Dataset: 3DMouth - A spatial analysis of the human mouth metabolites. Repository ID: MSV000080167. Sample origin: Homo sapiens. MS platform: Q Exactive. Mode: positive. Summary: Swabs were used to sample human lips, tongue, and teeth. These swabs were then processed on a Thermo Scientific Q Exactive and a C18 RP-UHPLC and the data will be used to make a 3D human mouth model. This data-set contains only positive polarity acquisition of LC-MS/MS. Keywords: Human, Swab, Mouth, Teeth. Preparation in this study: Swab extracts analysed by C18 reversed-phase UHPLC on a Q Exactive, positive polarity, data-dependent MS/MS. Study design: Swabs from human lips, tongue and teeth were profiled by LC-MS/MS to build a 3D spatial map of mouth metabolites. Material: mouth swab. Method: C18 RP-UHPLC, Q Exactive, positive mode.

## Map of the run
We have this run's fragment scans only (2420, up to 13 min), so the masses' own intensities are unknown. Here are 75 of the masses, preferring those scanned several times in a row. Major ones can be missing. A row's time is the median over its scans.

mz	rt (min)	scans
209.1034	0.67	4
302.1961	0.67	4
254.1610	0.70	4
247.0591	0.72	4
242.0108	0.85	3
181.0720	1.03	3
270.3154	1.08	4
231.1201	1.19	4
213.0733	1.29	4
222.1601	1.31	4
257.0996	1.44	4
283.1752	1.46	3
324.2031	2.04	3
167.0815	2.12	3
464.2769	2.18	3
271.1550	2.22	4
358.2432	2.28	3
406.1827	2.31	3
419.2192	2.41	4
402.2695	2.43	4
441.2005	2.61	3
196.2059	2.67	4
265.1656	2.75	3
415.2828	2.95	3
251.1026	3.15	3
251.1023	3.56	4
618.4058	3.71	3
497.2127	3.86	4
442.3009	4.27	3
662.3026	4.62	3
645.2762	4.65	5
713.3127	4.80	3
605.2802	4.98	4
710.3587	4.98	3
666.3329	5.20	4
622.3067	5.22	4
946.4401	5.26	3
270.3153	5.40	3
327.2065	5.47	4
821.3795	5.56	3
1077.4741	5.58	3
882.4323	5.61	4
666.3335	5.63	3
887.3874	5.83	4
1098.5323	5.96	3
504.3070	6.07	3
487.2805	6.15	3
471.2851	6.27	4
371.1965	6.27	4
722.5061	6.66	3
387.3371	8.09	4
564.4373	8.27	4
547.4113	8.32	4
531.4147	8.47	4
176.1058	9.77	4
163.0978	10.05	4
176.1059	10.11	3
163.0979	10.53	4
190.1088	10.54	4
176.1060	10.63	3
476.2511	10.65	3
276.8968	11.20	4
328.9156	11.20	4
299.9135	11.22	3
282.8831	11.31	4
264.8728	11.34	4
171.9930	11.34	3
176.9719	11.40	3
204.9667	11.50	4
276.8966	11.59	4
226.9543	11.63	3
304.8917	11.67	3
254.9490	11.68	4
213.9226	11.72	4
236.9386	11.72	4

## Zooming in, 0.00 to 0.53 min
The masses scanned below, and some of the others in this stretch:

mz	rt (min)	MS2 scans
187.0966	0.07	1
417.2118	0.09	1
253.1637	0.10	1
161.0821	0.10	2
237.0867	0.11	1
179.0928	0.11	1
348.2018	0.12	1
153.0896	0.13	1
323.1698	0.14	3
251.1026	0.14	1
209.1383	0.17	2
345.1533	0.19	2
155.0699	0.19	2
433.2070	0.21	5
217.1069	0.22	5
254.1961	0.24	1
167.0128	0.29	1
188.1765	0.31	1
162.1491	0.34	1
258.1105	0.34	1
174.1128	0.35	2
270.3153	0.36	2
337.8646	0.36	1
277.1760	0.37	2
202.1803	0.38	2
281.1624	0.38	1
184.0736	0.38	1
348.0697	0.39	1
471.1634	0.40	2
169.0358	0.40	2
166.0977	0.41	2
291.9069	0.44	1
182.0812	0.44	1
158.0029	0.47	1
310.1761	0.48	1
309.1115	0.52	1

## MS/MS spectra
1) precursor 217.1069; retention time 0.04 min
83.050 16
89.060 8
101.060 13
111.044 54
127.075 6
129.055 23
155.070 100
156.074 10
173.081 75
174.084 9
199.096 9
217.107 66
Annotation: The ion is C10H17O5+. May be an in-source fragment.
Peak assignments: 83.050 C5H7O+ | 89.060 C4H9O2+ | 101.060 C5H9O2+ | 111.044 C6H7O2+ | 127.075 C7H11O2+ (loss of C3H6O3) | 129.055 C6H9O3+ (loss of C4H8O2) | 199.096 C10H15O4+ (loss of H2O) | 217.107 C10H17O5+ precursor

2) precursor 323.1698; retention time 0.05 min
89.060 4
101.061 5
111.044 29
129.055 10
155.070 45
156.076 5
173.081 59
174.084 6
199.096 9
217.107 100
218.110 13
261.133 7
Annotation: The ion is C14H27O8+.
Peak assignments: 89.060 C4H9O2+ | 101.061 C5H9O2+ | 111.044 C6H7O2+ | 129.055 C6H9O3+ | 217.107 C10H17O5+ | 261.133 C12H21O6+ (loss of C2H6O2)

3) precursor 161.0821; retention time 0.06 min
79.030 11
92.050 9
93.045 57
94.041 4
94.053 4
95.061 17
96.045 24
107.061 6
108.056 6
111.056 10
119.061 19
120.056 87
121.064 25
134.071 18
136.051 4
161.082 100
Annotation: The ion is C8H9N4+.
Peak assignments: 79.030 C4H3N2+ (loss of C4H6N2) | 92.050 C6H6N+ (loss of C2H3N3) | 93.045 C5H5N2+ (loss of C3H4N2) | 94.041 C4H4N3+ (loss of C4H5N) | 95.061 C5H7N2+ (loss of C3H2N2) | 107.061 C6H7N2+ (loss of C2H2N2) | 108.056 C5H6N3+ (loss of C3H3N) | 119.061 C7H7N2+ (loss of CH2N2) | 120.056 C6H6N3+ (loss of C2H3N) | 134.071 C7H8N3+ (loss of HCN) | 161.082 C8H9N4+ precursor

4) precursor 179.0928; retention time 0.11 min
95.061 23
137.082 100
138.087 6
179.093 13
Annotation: Likely formula C8H10N4O ([M+H]+, ion C8H11N4O+).
Peak assignments: 95.061 C5H7N2+ (loss of C3H4N2O) | 137.082 C6H9N4+ (loss of C2H2O) | 179.093 C8H11N4O+ precursor

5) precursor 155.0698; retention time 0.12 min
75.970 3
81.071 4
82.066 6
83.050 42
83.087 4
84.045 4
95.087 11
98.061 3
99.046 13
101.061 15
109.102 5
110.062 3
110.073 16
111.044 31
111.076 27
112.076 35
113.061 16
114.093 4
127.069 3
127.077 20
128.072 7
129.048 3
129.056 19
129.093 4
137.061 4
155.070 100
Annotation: The ion is C8H11O3+. May be an in-source fragment.
Peak assignments: 81.071 C6H9+ (loss of C2H2O3) | 83.050 C5H7O+ (loss of C3H4O2) | 83.087 C6H11+ (loss of C2O3) | 99.046 C5H7O2+ (loss of C3H4O) | 101.061 C5H9O2+ (loss of C3H2O) | 111.044 C6H7O2+ (loss of C2H4O) | 113.061 C6H9O2+ (loss of C2H2O) | 127.077 C7H11O2+ (loss of CO) | 129.056 C6H9O3+ (loss of C2H2) | 137.061 C8H9O2+ (loss of H2O)

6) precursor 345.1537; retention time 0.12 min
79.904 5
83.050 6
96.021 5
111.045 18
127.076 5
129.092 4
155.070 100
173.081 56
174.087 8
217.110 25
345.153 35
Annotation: The ion is C16H25O8+.
Peak assignments: 83.050 C5H7O+ | 111.045 C6H7O2+ | 127.076 C7H11O2+ | 129.092 C7H13O2+ | 217.110 C10H17O5+ | 345.153 C16H25O8+ precursor

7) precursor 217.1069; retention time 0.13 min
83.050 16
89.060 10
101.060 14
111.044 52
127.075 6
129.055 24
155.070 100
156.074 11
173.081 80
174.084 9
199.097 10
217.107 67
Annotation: The ion is C10H17O5+. May be an in-source fragment.
Peak assignments: 83.050 C5H7O+ | 89.060 C4H9O2+ | 101.060 C5H9O2+ | 111.044 C6H7O2+ | 127.075 C7H11O2+ (loss of C3H6O3) | 129.055 C6H9O3+ (loss of C4H8O2) | 199.097 C10H15O4+ (loss of H2O) | 217.107 C10H17O5+ precursor

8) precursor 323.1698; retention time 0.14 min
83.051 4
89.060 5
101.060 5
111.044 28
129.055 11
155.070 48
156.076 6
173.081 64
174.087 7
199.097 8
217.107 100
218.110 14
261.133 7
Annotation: The ion is C14H27O8+.
Peak assignments: 83.051 C5H7O+ | 89.060 C4H9O2+ | 101.060 C5H9O2+ | 111.044 C6H7O2+ | 129.055 C6H9O3+ | 217.107 C10H17O5+ | 261.133 C12H21O6+ (loss of C2H6O2)

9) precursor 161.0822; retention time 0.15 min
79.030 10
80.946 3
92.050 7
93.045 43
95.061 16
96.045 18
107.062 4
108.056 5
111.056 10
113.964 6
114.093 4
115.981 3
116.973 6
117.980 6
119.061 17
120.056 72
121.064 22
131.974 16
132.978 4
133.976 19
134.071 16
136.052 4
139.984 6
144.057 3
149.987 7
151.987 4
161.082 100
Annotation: Ion formula probably C8H9N4+.
Peak assignments: 79.030 C4H3N2+ (loss of C4H6N2) | 92.050 C6H6N+ (loss of C2H3N3) | 93.045 C5H5N2+ (loss of C3H4N2) | 95.061 C5H7N2+ (loss of C3H2N2) | 107.062 C6H7N2+ (loss of C2H2N2) | 108.056 C5H6N3+ (loss of C3H3N) | 119.061 C7H7N2+ (loss of CH2N2) | 120.056 C6H6N3+ (loss of C2H3N) | 134.071 C7H8N3+ (loss of HCN) | 144.057 C8H6N3+ (loss of NH3) | 161.082 C8H9N4+ precursor

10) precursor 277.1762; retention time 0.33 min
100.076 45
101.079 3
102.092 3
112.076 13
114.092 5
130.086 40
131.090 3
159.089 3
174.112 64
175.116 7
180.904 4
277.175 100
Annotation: Likely formula C12H24N2O5 ([M+H]+, ion C12H25N2O5+). Class: Oxazinanes.
Peak assignments: 100.076 C5H10NO+ | 102.092 C5H12NO+ | 112.076 C6H10NO+ | 114.092 C6H12NO+ | 130.086 C6H12NO2+ | 174.112 C8H16NO3+ | 277.175 C12H25N2O5+ precursor
Chance of each structure for C12H24N2O5 [M+H]+: [O-][N+]1(CCOCC[N+]2([O-])CCOCC2)CCOCC1 (in silico), p=15% | 4-[2-(2-morpholin-4-yloxyethoxy)ethoxy]morpholine, C(CON1CCOCC1)OCCON1CCOCC1, p=4% | something else, p=81%

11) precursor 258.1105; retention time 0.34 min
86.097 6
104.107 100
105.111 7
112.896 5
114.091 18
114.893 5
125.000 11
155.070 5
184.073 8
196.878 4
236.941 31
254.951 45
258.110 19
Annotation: The ion is C8H21NO6P+.
Peak assignments: 86.097 C5H12N+ | 104.107 C5H14NO+ | 114.091 C6H12NO+ | 125.000 C2H6O4P+ | 184.073 C5H15NO4P+ (loss of C3H6O2) | 258.110 C8H21NO6P+ precursor

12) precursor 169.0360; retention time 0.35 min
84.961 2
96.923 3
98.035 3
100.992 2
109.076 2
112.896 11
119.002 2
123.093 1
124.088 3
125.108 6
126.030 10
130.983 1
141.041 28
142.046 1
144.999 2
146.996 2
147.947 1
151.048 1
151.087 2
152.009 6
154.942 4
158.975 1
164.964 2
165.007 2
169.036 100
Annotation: Tentatively Uric acid, O=c1[nH]c(=O)c2[nH]c(O)nc2[nH]1 or a related isomer (C5H4N4O3, [M+H]+). A better scan would help confirm this.
Peak assignments: 98.035 C3H4N3O+ (loss of C2HNO2) | 126.030 C4H4N3O2+ (loss of HNCO) | 141.041 C4H5N4O2+ (loss of CO) | 169.036 C5H5N4O3+ precursor

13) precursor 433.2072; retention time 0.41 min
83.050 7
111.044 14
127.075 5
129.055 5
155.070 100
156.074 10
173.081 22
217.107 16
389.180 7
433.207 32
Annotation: [M+H]+ of C20H32O10; best candidate, uncertain: 1,4,7,14,17,20-hexaoxacyclohexacosane-8,13,21,26-tetrone, O=C1CCCCC(=O)OCCOCCOC(=O)CCCCC(=O)OCCOCCO1.
Peak assignments: 83.050 C5H7O+ | 111.044 C6H7O2+ | 127.075 C7H11O2+ | 129.055 C6H9O3+ | 217.107 C10H17O5+ | 389.180 C18H29O9+ (loss of C2H4O) | 433.207 C20H33O10+ precursor
Chance of each structure for C20H32O10 [M+H]+: 1,4,7,14,17,20-hexaoxacyclohexacosane-8,13,21,26-tetrone, O=C1CCCCC(=O)OCCOCCOC(=O)CCCCC(=O)OCCOCCO1, p=67% | something else, p=33%

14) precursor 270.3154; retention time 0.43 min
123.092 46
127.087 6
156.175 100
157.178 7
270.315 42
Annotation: Ion formula probably C18H40N+.
Peak assignments: 156.175 C10H22N+ | 270.315 C18H40N+ precursor
Chance of each structure for C18H40N [M]+: dihexyl(dipropyl)azanium, CCCCCC[N+](CCC)(CCC)CCCCCC, p=27% | something else, p=73%

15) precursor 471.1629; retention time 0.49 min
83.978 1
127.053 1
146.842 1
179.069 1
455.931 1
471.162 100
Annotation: The ion is C20H32KO10+. Another ion of the same compound would help confirm this.

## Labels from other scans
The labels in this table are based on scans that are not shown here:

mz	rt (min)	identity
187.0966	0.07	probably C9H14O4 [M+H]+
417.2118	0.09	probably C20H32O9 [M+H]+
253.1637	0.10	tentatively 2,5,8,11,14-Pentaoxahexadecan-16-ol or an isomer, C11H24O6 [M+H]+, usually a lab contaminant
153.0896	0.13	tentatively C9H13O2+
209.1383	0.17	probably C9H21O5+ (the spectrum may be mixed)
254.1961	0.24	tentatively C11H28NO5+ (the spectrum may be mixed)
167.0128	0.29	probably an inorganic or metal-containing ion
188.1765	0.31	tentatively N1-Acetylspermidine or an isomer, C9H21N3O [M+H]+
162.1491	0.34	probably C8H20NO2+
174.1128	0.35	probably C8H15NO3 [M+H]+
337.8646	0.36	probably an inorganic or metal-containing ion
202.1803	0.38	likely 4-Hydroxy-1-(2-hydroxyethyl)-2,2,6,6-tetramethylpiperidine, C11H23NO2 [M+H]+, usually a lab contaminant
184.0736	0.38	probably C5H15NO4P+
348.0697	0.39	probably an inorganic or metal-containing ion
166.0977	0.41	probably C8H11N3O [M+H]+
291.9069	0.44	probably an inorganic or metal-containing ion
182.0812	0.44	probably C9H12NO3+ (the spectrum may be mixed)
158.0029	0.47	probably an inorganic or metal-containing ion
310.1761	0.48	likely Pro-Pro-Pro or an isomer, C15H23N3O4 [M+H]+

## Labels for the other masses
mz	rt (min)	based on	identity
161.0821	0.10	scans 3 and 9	C8H9N4+
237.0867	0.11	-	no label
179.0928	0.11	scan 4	probably C8H10N4O [M+H]+
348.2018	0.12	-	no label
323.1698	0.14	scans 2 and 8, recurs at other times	C14H27O8+ (perhaps background, or a peak's tail)
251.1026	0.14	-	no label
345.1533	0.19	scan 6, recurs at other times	C16H25O8+ (perhaps background, or a peak's tail)
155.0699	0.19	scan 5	C8H11O3+
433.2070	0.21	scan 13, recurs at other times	tentatively 1,4,7,14,17,20-hexaoxacyclohexacosane-8,13,21,26-tetrone, C20H32O10 [M+H]+, usually a lab contaminant (perhaps background, or a peak's tail)
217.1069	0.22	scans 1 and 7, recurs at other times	C10H17O5+ (perhaps background, or a peak's tail)
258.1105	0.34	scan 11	C8H21NO6P+
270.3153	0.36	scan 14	tentatively C18H40N+
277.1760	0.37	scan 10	probably C12H24N2O5 [M+H]+
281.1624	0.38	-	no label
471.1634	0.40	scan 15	probably C20H32KO10+
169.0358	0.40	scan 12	tentatively Uric acid or an isomer, C5H4N4O3 [M+H]+
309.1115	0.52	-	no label